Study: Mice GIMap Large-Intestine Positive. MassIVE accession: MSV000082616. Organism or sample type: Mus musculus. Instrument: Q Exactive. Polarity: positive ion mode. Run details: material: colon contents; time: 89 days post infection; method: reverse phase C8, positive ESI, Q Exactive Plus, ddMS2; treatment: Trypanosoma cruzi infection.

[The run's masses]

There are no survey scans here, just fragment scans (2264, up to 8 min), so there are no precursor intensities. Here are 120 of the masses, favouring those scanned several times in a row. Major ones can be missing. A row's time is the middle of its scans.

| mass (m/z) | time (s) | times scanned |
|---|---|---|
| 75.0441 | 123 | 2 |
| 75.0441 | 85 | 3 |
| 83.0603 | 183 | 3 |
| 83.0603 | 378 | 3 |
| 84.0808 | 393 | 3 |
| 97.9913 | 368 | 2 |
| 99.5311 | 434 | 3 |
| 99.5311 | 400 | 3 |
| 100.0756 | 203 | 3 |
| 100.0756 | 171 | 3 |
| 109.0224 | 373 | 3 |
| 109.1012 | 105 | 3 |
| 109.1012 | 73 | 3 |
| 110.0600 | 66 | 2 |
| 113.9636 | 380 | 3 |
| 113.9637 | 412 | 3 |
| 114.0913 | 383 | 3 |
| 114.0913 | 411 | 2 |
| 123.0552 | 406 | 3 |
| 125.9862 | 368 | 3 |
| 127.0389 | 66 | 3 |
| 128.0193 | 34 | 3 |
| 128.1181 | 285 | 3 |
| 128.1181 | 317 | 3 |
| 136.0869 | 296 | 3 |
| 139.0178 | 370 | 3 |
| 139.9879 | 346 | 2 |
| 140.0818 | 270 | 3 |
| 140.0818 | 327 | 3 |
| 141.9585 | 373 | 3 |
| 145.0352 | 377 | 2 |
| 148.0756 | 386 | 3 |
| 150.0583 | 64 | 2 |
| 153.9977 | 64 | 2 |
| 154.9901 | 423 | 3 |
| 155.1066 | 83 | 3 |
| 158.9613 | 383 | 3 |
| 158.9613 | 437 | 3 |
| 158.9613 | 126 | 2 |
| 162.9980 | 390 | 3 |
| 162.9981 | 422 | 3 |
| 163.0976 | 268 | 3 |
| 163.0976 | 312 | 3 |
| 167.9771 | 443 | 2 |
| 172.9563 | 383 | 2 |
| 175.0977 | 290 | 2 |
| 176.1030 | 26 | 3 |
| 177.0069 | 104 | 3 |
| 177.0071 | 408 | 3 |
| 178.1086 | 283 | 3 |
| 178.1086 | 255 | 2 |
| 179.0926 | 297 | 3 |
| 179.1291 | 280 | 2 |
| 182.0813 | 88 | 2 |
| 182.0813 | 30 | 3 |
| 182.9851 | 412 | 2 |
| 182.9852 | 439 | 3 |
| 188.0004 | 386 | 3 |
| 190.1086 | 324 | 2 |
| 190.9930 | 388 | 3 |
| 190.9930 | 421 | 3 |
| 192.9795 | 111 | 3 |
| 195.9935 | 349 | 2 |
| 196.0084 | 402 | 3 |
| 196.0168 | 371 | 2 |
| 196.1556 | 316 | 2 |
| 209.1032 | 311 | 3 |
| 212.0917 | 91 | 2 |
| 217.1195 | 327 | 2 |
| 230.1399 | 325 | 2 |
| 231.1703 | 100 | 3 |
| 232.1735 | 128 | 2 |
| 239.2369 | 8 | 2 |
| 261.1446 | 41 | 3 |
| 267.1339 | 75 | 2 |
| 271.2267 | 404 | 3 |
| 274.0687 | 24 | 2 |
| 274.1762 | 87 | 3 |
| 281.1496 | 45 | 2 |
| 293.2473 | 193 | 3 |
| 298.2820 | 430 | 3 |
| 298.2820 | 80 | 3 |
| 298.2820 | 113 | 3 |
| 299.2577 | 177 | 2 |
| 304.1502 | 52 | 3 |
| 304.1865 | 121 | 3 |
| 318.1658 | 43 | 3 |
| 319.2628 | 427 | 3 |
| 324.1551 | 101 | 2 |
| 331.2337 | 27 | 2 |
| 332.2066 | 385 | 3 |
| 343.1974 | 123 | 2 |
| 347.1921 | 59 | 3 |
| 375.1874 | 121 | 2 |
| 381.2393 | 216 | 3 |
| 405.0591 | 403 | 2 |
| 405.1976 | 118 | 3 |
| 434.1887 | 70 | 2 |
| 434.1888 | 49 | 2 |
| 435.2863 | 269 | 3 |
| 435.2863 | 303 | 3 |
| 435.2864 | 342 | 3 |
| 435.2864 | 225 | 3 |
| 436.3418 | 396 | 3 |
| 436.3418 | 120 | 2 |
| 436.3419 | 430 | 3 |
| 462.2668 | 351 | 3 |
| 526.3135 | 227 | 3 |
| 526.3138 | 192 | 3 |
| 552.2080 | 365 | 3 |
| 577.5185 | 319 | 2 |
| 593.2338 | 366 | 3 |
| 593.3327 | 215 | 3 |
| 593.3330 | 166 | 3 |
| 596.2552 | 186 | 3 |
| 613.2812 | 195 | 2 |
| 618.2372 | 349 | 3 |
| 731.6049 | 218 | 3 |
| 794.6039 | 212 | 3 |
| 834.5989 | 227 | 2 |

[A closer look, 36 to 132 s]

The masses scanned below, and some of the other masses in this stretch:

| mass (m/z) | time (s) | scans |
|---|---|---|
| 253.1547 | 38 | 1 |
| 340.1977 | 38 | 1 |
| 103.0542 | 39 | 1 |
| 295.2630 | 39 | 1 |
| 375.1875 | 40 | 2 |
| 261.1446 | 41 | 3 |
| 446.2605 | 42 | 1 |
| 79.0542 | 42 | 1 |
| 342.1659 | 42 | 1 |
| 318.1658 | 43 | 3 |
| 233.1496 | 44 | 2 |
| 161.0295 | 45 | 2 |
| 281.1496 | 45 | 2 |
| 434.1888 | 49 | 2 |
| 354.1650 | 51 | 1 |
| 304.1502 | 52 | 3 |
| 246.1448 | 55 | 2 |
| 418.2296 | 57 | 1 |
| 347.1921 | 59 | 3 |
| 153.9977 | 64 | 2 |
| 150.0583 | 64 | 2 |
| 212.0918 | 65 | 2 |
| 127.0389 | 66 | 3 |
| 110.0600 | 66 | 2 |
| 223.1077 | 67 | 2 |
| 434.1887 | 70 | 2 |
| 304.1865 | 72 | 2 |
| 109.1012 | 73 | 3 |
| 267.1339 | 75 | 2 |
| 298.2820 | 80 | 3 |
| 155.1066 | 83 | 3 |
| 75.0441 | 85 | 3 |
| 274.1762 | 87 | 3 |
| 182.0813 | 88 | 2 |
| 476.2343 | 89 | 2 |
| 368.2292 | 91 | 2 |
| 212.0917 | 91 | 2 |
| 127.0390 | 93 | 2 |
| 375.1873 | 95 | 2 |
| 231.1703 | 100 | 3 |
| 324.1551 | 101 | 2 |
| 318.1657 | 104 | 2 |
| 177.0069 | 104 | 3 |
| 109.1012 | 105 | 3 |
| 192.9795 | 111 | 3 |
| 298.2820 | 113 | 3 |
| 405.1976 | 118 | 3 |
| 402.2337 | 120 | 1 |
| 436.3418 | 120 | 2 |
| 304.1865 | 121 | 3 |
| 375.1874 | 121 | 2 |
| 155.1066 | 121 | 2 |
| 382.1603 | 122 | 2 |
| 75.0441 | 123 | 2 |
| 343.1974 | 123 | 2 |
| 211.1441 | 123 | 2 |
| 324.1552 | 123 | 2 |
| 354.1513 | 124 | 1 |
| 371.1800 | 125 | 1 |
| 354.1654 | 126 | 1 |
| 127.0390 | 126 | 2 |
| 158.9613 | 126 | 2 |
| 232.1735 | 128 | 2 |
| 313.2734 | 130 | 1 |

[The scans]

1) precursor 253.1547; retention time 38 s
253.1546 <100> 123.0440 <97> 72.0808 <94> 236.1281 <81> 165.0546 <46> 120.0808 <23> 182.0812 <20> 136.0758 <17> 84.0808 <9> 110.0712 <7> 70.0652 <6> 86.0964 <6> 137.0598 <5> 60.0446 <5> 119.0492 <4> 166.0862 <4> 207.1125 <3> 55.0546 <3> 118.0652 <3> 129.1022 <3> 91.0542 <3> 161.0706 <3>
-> Tentatively N-(4-aminobutyl)-3-(3,4-dihydroxyphenyl)propanimidic acid, NCCCCNC(=O)CCc1ccc(O)c(O)c1 (C13H20N2O3, [M+H]+).
Annotated peaks: 253.1546: C13H21N2O3+ precursor; 236.1281: C13H18NO3+; 182.0812: C9H12NO3+; 165.0546: C9H9O3+; 137.0598: C8H9O2+; 136.0758: C8H10NO+; 123.0440: C7H7O2+; 120.0808: C8H10N+; 119.0492: C8H7O+; 86.0964: C5H12N+; 84.0808: C5H10N+; 72.0808: C4H10N+; 70.0652: C4H8N+; 60.0446: C2H6NO+
Ranked candidates for C13H20N2O3 [M+H]+: N-(4-aminobutyl)-3-(3,4-dihydroxyphenyl)propanimidic acid, NCCCCNC(=O)CCc1ccc(O)c(O)c1: 54%; something else: 46%

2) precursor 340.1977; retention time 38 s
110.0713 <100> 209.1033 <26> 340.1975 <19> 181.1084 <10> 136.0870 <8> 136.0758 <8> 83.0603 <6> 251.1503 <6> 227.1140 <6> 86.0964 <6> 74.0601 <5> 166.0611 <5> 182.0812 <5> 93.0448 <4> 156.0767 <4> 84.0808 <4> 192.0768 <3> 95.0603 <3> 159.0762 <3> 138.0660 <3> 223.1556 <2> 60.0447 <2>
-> Tentatively CC(C)CC(N)C(=O)NC(Cc1cnc[nH]1)C(=O)NC(C)C(=O)O or a related isomer (C15H25N5O4, [M+H]+). Likely class: Polypeptides.
Annotated peaks: 340.1975: C15H26N5O4+ precursor; 251.1503: C12H19N4O2+; 227.1140: C9H15N4O3+; 209.1033: C9H13N4O2+; 182.0812: C9H12NO3+; 181.1084: C8H13N4O+; 166.0611: C7H8N3O2+; 136.0870: C7H10N3+; 136.0758: C8H10NO+; 110.0713: C5H8N3+; 93.0448: C5H5N2+; 86.0964: C5H12N+; 83.0603: C4H7N2+; 74.0601: C3H8NO+

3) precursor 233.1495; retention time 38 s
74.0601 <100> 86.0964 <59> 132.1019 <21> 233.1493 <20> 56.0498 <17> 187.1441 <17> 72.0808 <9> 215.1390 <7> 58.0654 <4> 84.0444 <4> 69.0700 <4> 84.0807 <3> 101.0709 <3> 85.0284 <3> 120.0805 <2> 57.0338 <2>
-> Likely formula C10H20N2O4 ([M+H]+, ion C10H21N2O4+). Likely class: Carboxylic acids and derivatives.
Annotated peaks: 233.1493: C10H21N2O4+ precursor; 215.1390: C10H19N2O3+; 187.1441: C9H19N2O2+; 132.1019: C6H14NO2+; 86.0964: C5H12N+; 74.0601: C3H8NO+; 72.0808: C4H10N+; 56.0498: C3H6N+

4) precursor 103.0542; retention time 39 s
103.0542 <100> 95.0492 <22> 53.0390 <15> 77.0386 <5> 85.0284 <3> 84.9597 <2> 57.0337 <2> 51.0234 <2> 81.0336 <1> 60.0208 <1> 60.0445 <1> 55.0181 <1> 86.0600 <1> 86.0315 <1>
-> Composition C8H7+; not identified further.

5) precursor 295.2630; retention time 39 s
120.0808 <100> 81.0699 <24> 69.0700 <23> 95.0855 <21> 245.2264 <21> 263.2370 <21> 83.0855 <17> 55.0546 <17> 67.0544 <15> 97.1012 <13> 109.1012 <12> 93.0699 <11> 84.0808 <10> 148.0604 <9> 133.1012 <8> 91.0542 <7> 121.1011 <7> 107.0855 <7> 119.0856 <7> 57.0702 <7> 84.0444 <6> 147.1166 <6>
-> Precursor loses CH4O to 263.2370. Fragments with one fitting formula: 121.1011 C9H13+, 109.1012 C8H13+, 107.0855 C8H11+, 97.1012 C7H13+, 95.0855 C7H11+, 93.0699 C7H9+, 91.0542 C7H7+, 84.0808 C5H10N+, 84.0444 C4H6NO+, 83.0855 C6H11+, 81.0699 C6H9+, 69.0700 C5H9+, 67.0544 C5H7+, 57.0702 C4H9+, 55.0546 C4H7+.

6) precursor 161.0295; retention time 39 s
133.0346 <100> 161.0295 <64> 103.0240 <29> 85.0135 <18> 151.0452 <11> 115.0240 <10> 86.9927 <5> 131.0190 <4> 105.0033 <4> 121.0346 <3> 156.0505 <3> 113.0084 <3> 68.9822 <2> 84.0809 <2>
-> Probably not a sample metabolite as such: magnesium adduct ion, MgC4H9O5+.

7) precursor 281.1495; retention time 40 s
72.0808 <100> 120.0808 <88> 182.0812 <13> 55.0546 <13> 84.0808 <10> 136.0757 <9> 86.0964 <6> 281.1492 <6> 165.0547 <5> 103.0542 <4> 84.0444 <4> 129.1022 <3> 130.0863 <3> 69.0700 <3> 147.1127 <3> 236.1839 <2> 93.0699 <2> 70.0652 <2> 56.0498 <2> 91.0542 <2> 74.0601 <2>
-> Tentatively Val-Tyr, CC(C)C(N)C(=O)NC(Cc1ccc(O)cc1)C(=O)O or a related isomer (C14H20N2O4, [M+H]+). Likely class: Carboxylic acids and derivatives.
Annotated peaks: 281.1492: C14H21N2O4+ precursor; 182.0812: C9H12NO3+; 165.0547: C9H9O3+; 136.0757: C8H10NO+; 120.0808: C8H10N+; 103.0542: C8H7+; 86.0964: C5H12N+; 84.0808: C5H10N+; 72.0808: C4H10N+; 55.0546: C4H7+

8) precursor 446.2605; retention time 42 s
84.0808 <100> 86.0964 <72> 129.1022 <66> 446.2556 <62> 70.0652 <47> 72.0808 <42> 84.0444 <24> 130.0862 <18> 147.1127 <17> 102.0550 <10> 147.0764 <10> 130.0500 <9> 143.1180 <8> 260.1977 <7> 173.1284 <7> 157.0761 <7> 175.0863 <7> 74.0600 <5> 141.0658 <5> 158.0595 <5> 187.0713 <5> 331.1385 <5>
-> Formula candidates: C19H36N5O7+, score 0.58. If right, neutral C19H35N5O7, [M+H]+. If C19H36N5O7+: fragment formulas: 260.1977 C12H26N3O3+, 187.0713 C7H11N2O4+, 175.0863 C10H11N2O+, 173.1284 C8H17N2O2+, 158.0595 C10H8NO+, 157.0761 C10H9N2+, 147.1127 C6H15N2O2+, 147.0764 C5H11N2O3+, 143.1180 C7H15N2O+, 141.0658 C6H9N2O2+, 130.0862 C6H12NO2+, 130.0500 C5H8NO3+, 129.1022 C6H13N2O+, 102.0550 C4H8NO2+, 86.0964 C5H12N+, 84.0808 C5H10N+, 84.0444 C4H6NO+, 74.0600 C3H8NO+, 72.0808 C4H10N+, 70.0652 C4H8N+. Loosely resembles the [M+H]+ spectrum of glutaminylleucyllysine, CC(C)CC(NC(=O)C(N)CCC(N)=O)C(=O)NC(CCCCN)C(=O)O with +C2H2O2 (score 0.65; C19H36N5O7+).

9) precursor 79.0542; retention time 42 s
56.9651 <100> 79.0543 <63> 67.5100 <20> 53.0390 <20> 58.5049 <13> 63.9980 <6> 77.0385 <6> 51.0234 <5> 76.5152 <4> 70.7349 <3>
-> Composition C6H7+; not identified further. Much of the strong signal is not assigned to this ion.

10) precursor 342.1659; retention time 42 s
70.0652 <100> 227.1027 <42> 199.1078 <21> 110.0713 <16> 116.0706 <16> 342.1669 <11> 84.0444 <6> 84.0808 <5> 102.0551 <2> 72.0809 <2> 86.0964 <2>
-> [M+H]+ of C15H23N3O6; probably Pro-Glu-Pro, O=C(O)CCC(NC(=O)C1CCCN1)C(=O)N1CCCC1C(=O)O or a near isomer. Likely class: Polypeptides.
Annotated peaks: 342.1669: C15H24N3O6+ precursor; 227.1027: C10H15N2O4+; 199.1078: C9H15N2O3+; 116.0706: C5H10NO2+; 110.0713: C5H8N3+; 84.0808: C5H10N+; 84.0444: C4H6NO+; 70.0652: C4H8N+

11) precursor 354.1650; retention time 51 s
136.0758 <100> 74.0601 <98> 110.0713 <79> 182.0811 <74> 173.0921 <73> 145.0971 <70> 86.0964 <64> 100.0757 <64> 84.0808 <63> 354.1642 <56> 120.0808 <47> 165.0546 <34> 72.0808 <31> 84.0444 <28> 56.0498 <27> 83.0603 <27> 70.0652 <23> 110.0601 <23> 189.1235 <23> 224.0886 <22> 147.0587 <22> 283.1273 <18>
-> Tentatively Ala-Thr-Tyr, CC(N)C(=O)NC(C(=O)NC(Cc1ccc(O)cc1)C(=O)O)C(C)O or a related isomer (C16H23N3O6, [M+H]+).
Annotated peaks: 354.1642: C16H24N3O6+ precursor; 224.0886: C6H14N3O6+; 189.1235: C8H17N2O3+; 182.0811: C9H12NO3+; 173.0921: C7H13N2O3+; 165.0546: C9H9O3+; 145.0971: C6H13N2O2+; 136.0758: C8H10NO+; 120.0808: C8H10N+; 110.0713: C5H8N3+; 110.0601: C6H8NO+; 100.0757: C5H10NO+; 86.0964: C5H12N+; 84.0808: C5H10N+; 84.0444: C4H6NO+; 83.0603: C4H7N2+; 74.0601: C3H8NO+; 72.0808: C4H10N+; 70.0652: C4H8N+; 56.0498: C3H6N+
Ranked candidates for C16H23N3O6 [M+H]+: Thr-Ala-Tyr, CC(NC(=O)C(N)C(C)O)C(=O)NC(Cc1ccc(O)cc1)C(=O)O: 10%; Ala-Thr-Tyr, CC(N)C(=O)NC(C(=O)NC(Cc1ccc(O)cc1)C(=O)O)C(C)O: 10%; something else: 80%

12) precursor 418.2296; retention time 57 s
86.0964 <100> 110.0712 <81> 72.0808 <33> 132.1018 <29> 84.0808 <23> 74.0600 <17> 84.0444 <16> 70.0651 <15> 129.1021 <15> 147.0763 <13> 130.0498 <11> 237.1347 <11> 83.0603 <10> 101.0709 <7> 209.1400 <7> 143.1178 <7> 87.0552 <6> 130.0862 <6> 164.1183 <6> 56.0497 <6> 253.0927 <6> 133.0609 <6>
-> Formula candidates: C17H32N5O7+, score 0.57. If right, neutral C17H31N5O7, [M+H]+. If C17H32N5O7+: assigned product ions: 237.1347 C11H17N4O2+, 209.1400 C10H17N4O+, 164.1183 C9H14N3+, 147.0763 C5H11N2O3+, 143.1178 C7H15N2O+, 133.0609 C4H9N2O3+, 132.1018 C6H14NO2+, 130.0862 C6H12NO2+, 130.0498 C5H8NO3+, 129.1021 C6H13N2O+, 110.0712 C5H8N3+, 101.0709 C4H9N2O+, 87.0552 C3H7N2O+, 86.0964 C5H12N+, 84.0808 C5H10N+, 84.0444 C4H6NO+, 83.0603 C4H7N2+, 74.0600 C3H8NO+, 72.0808 C4H10N+, 70.0651 C4H8N+, 56.0497 C3H6N+.

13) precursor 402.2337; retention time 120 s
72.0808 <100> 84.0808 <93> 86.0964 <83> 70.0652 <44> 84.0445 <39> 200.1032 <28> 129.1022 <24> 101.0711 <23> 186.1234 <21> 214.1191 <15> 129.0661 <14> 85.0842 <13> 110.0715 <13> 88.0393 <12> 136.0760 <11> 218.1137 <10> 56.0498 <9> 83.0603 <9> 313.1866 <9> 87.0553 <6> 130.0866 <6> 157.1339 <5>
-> Tentative composition C17H32N5O6+. Another ion of the same compound would help confirm this.
Annotated peaks: 313.1866: C14H25N4O4+; 218.1137: C8H16N3O4+; 214.1191: C9H16N3O3+; 200.1032: C8H14N3O3+; 186.1234: C8H16N3O2+; 157.1339: C8H17N2O+; 136.0760: C8H10NO+; 130.0866: C6H12NO2+; 129.1022: C6H13N2O+; 129.0661: C5H9N2O2+; 110.0715: C5H8N3+; 101.0711: C4H9N2O+; 88.0393: C3H6NO2+; 87.0553: C3H7N2O+; 86.0964: C5H12N+; 84.0808: C5H10N+; 84.0445: C4H6NO+; 83.0603: C4H7N2+; 72.0808: C4H10N+; 70.0652: C4H8N+; 56.0498: C3H6N+

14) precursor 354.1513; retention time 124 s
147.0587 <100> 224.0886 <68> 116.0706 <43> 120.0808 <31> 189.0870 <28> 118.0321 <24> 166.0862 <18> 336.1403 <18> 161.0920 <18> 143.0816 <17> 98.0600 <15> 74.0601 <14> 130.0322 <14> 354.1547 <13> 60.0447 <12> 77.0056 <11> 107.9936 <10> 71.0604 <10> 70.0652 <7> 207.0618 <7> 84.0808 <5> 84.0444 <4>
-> Precursor loses H2O to 336.1403. Fragments with one fitting formula: 161.0920 C6H13N2O3+, 143.0816 C6H11N2O2+, 120.0808 C8H10N+, 116.0706 C5H10NO2+, 98.0600 C5H8NO+, 74.0601 C3H8NO+, 71.0604 C3H7N2+, 70.0652 C4H8N+, 60.0447 C2H6NO+.

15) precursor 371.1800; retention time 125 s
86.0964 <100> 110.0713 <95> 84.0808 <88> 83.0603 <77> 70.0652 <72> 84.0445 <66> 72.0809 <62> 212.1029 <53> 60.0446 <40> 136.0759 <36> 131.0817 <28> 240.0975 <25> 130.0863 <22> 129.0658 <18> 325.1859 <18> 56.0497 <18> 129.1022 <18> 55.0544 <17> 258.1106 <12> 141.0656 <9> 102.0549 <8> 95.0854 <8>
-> Fragments with one fitting formula: 141.0656 C6H9N2O2+, 136.0759 C8H10NO+, 131.0817 C5H11N2O2+, 130.0863 C6H12NO2+, 129.1022 C6H13N2O+, 129.0658 C5H9N2O2+, 110.0713 C5H8N3+, 102.0549 C4H8NO2+, 95.0854 C7H11+, 86.0964 C5H12N+, 84.0808 C5H10N+, 84.0445 C4H6NO+, 83.0603 C4H7N2+, 72.0809 C4H10N+, 70.0652 C4H8N+, 60.0446 C2H6NO+, 56.0497 C3H6N+, 55.0544 C4H7+.

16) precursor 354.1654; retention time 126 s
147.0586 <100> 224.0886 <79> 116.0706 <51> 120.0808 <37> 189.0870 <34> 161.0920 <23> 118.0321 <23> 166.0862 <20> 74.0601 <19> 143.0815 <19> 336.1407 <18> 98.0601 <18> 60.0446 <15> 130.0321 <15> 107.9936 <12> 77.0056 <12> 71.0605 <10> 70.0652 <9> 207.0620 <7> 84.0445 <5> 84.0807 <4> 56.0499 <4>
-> Tentative composition C16H24N3O6+.
Annotated peaks: 224.0886: C6H14N3O6+; 207.0620: C6H11N2O6+; 189.0870: C7H13N2O4+; 166.0862: C9H12NO2+; 161.0920: C6H13N2O3+; 143.0815: C6H11N2O2+; 120.0808: C8H10N+; 116.0706: C5H10NO2+; 107.9936: CH2NO5+; 98.0601: C5H8NO+; 84.0807: C5H10N+; 84.0445: C4H6NO+; 74.0601: C3H8NO+; 71.0605: C3H7N2+; 70.0652: C4H8N+; 60.0446: C2H6NO+; 56.0499: C3H6N+
Ranked candidates for C16H23N3O6 [M+H]+: Ser-Thr-Phe, CC(O)C(NC(=O)C(N)CO)C(=O)NC(Cc1ccccc1)C(=O)O: 23%; Thr-Ser-Phe, CC(O)C(N)C(=O)NC(CO)C(=O)NC(Cc1ccccc1)C(=O)O: 9%; something else: 68%

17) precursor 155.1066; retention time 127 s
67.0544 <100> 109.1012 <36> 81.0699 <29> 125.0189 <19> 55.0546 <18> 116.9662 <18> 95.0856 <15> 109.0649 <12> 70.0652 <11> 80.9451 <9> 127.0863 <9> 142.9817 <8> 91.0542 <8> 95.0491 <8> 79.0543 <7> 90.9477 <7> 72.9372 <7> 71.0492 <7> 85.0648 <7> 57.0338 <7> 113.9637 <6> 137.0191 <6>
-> Precursor loses CH2O2 to 109.1012, C2H6O to 109.0649, C2H4O2 to 95.0856. Fragments with one fitting formula: 127.0863 C6H11N2O+, 109.1012 C8H13+, 109.0649 C7H9O+, 95.0856 C7H11+, 95.0491 C6H7O+, 85.0648 C5H9O+, 81.0699 C6H9+, 79.0543 C6H7+, 71.0492 C4H7O+, 67.0544 C5H7+, 57.0338 C3H5O+, 55.0546 C4H7+.

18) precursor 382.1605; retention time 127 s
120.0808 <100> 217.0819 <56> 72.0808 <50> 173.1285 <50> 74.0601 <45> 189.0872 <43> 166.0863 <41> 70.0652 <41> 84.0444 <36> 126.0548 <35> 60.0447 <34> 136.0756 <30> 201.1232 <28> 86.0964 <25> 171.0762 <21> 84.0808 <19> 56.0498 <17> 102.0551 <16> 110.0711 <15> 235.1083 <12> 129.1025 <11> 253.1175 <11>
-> Likely formula C17H23N3O7 ([M+H]+, ion C17H24N3O7+).
Annotated peaks: 253.1175: C12H17N2O4+; 235.1083: C12H15N2O3+; 217.0819: C8H13N2O5+; 201.1232: C9H17N2O3+; 189.0872: C7H13N2O4+; 173.1285: C8H17N2O2+; 171.0762: C7H11N2O3+; 166.0863: C9H12NO2+; 136.0756: C8H10NO+; 129.1025: C6H13N2O+; 126.0548: C6H8NO2+; 120.0808: C8H10N+; 110.0711: C5H8N3+; 102.0551: C4H8NO2+; 86.0964: C5H12N+; 84.0808: C5H10N+; 84.0444: C4H6NO+; 74.0601: C3H8NO+; 72.0808: C4H10N+; 70.0652: C4H8N+; 60.0447: C2H6NO+; 56.0498: C3H6N+

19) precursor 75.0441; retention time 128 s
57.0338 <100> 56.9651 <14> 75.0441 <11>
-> Likely formula C3H6O2 ([M+H]+, ion C3H7O2+).
Annotated peaks: 75.0441: C3H7O2+ precursor; 57.0338: C3H5O+
Ranked candidates: propionate, CCC(=O)O as [M+H]+: 21%; Reuterin, O=CCCO as [M+H]+: 13%; Hydroxyacetone, CC(=O)CO as [M+H]+: 11%; Glycerol, OCC(O)CO as [M+H-H2O]+: 5%; something else: 50%

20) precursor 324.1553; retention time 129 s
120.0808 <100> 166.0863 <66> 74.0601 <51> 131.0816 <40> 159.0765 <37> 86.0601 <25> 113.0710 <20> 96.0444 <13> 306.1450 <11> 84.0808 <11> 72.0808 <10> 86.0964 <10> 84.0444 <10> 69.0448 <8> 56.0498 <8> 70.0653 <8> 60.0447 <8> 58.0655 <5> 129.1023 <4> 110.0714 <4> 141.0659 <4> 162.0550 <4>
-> [M+H]+ of C15H21N3O5; probably Ala-Ser-Phe, CC(N)C(=O)NC(CO)C(=O)NC(Cc1ccccc1)C(=O)O or a near isomer. Likely class: Polypeptides.
Annotated peaks: 306.1450: C15H20N3O4+; 166.0863: C9H12NO2+; 159.0765: C6H11N2O3+; 131.0816: C5H11N2O2+; 120.0808: C8H10N+; 113.0710: C5H9N2O+; 96.0444: C5H6NO+; 86.0964: C5H12N+; 86.0601: C4H8NO+; 84.0808: C5H10N+; 84.0444: C4H6NO+; 74.0601: C3H8NO+; 72.0808: C4H10N+; 70.0653: C4H8N+; 69.0448: C3H5N2+; 60.0447: C2H6NO+; 58.0655: C3H8N+; 56.0498: C3H6N+

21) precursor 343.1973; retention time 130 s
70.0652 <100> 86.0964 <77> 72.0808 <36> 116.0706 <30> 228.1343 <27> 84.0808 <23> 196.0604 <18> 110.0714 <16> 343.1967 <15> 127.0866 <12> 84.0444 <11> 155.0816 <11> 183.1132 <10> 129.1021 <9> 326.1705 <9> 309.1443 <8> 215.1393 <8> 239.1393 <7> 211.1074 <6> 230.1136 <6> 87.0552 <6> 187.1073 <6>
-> Tentatively Leu-Asn-Pro, CC(C)CC(N)C(=O)NC(CC(N)=O)C(=O)N1CCCC1C(=O)O or a related isomer (C15H26N4O5, [M+H]+).
Annotated peaks: 343.1967: C15H27N4O5+ precursor; 326.1705: C15H24N3O5+; 239.1393: C12H19N2O3+; 230.1136: C9H16N3O4+; 228.1343: C10H18N3O3+; 215.1393: C10H19N2O3+; 211.1074: C10H15N2O3+; 196.0604: C9H10NO4+; 187.1073: C8H15N2O3+; 183.1132: C9H15N2O2+; 155.0816: C7H11N2O2+; 129.1021: C6H13N2O+; 127.0866: C6H11N2O+; 116.0706: C5H10NO2+; 110.0714: C5H8N3+; 87.0552: C3H7N2O+; 86.0964: C5H12N+; 84.0808: C5H10N+; 84.0444: C4H6NO+; 72.0808: C4H10N+; 70.0652: C4H8N+
Ranked candidates for C15H26N4O5 [M+H]+: Leu-Asn-Pro, CC(C)CC(N)C(=O)NC(CC(N)=O)C(=O)N1CCCC1C(=O)O: 6%; Gln-Val-Pro, CC(C)C(NC(=O)C(N)CCC(N)=O)C(=O)N1CCCC1C(=O)O: 4%; Asn-Ile-Pro, CCC(C)C(NC(=O)C(N)CC(N)=O)C(=O)N1CCCC1C(=O)O: 4%; something else: 86%

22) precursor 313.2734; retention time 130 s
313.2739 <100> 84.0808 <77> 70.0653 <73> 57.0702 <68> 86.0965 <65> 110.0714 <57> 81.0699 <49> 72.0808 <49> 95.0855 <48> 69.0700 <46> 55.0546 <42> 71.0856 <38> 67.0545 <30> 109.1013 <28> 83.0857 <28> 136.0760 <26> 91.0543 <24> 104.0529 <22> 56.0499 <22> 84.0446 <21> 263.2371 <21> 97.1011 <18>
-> Fragments with one fitting formula: 110.0714 C5H8N3+, 109.1013 C8H13+, 97.1011 C7H13+, 95.0855 C7H11+, 91.0543 C7H7+, 86.0965 C5H12N+, 84.0808 C5H10N+, 84.0446 C4H6NO+, 83.0857 C6H11+, 81.0699 C6H9+, 72.0808 C4H10N+, 71.0856 C5H11+, 70.0653 C4H8N+, 69.0700 C5H9+, 67.0545 C5H7+, 57.0702 C4H9+, 56.0499 C3H6N+, 55.0546 C4H7+.

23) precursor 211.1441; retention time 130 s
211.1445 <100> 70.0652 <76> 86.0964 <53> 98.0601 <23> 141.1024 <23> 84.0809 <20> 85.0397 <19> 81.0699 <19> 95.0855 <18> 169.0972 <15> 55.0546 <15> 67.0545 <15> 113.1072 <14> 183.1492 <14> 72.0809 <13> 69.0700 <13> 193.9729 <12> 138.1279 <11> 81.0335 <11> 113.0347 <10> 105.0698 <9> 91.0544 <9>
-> Likely formula C11H18N2O2 ([M+H]+, ion C11H19N2O2+). Likely class: Carboxylic acids and derivatives.
Annotated peaks: 211.1445: C11H19N2O2+ precursor; 183.1492: C10H19N2O+; 169.0972: C8H13N2O2+; 141.1024: C7H13N2O+; 138.1279: C9H16N+; 113.1072: C6H13N2+; 113.0347: C4H5N2O2+; 105.0698: C8H9+; 98.0601: C5H8NO+; 95.0855: C7H11+; 91.0544: C7H7+; 86.0964: C5H12N+; 85.0397: C3H5N2O+; 84.0809: C5H10N+; 81.0699: C6H9+; 81.0335: C5H5O+; 72.0809: C4H10N+; 70.0652: C4H8N+; 69.0700: C5H9+; 67.0545: C5H7+; 55.0546: C4H7+
Ranked candidates for C11H18N2O2 [M+H]+: Cyclo(proline-leucine), CC(C)CC1NC(=O)C2CCCN2C1=O: 9%; C=CCC1NC(=O)C(CC(C)C)NC1=O (in silico): 5%; something else: 86%

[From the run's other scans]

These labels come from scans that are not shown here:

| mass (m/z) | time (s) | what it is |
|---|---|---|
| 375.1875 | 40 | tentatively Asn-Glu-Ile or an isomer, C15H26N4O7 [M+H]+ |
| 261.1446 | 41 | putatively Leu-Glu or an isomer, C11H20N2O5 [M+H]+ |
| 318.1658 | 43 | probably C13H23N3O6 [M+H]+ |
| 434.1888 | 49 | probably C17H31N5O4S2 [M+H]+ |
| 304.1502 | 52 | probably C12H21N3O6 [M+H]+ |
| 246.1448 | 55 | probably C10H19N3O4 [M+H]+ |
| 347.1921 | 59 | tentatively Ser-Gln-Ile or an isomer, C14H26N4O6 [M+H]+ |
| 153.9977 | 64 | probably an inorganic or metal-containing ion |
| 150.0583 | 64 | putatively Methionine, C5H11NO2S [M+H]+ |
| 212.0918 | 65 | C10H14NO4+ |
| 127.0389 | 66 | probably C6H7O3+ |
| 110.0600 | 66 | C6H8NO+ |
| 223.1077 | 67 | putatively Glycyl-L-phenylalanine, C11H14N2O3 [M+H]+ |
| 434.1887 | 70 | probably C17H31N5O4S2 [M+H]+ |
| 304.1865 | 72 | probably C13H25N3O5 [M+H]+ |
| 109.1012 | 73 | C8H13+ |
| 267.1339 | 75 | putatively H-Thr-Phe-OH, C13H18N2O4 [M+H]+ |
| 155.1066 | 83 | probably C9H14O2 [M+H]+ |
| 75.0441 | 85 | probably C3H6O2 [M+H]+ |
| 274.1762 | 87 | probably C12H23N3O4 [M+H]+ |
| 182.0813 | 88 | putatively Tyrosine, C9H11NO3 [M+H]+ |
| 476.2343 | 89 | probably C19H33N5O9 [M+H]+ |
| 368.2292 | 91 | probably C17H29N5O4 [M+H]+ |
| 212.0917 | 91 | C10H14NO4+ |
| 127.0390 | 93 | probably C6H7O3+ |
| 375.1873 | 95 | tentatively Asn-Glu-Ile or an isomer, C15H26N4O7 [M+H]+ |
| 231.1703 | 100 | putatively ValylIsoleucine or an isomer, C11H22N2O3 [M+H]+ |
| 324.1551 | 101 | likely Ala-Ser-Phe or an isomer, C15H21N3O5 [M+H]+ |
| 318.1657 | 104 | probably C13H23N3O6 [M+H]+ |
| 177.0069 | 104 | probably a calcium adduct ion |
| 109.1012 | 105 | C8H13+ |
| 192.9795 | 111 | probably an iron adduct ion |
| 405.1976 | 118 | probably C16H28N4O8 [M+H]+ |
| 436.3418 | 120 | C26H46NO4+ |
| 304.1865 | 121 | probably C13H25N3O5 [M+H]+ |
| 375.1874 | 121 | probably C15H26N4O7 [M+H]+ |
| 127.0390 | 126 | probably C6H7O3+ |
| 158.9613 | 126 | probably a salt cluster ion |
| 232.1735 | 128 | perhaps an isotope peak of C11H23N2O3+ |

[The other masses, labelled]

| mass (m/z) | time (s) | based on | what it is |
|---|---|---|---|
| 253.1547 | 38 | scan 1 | tentatively N-(4-aminobutyl)-3-(3,4-dihydroxyphenyl)propanimidic acid, C13H20N2O3 [M+H]+ |
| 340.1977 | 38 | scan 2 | tentatively CC(C)CC(N)C(=O)NC(Cc1cnc[nH]1)C(=O)NC(C)C(=O)O or an isomer, C15H25N5O4 [M+H]+ |
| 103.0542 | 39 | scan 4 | probably C8H7+ |
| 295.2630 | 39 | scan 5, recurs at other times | unassigned (perhaps background, or a peak's tail) |
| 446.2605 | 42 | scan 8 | unassigned |
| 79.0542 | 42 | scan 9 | probably C6H7+ (the spectrum may be mixed) |
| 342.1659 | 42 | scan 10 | likely Pro-Glu-Pro or an isomer, C15H23N3O6 [M+H]+ |
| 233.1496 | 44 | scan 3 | probably C10H20N2O4 [M+H]+ |
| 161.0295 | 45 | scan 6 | probably a magnesium adduct ion |
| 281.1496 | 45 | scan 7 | tentatively Val-Tyr or an isomer, C14H20N2O4 [M+H]+ |
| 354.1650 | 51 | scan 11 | tentatively Ala-Thr-Tyr or an isomer, C16H23N3O6 [M+H]+ |
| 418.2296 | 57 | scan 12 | unassigned |
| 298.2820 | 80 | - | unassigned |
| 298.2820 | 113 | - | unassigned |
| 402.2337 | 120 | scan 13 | tentatively C17H32N5O6+ |
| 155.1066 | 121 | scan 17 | unassigned |
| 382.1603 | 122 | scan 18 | probably C17H23N3O7 [M+H]+ |
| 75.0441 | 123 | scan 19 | probably C3H6O2 [M+H]+ |
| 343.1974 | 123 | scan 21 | tentatively Leu-Asn-Pro or an isomer, C15H26N4O5 [M+H]+ |
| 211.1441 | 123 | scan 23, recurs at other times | probably C11H18N2O2 [M+H]+ (perhaps background, or a peak's tail) |
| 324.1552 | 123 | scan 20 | likely Ala-Ser-Phe or an isomer, C15H21N3O5 [M+H]+ |
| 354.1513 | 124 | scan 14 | unassigned |
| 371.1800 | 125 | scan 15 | unassigned |
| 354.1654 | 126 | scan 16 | tentatively C16H24N3O6+ |
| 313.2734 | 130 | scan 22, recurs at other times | unassigned (perhaps background, or a peak's tail) |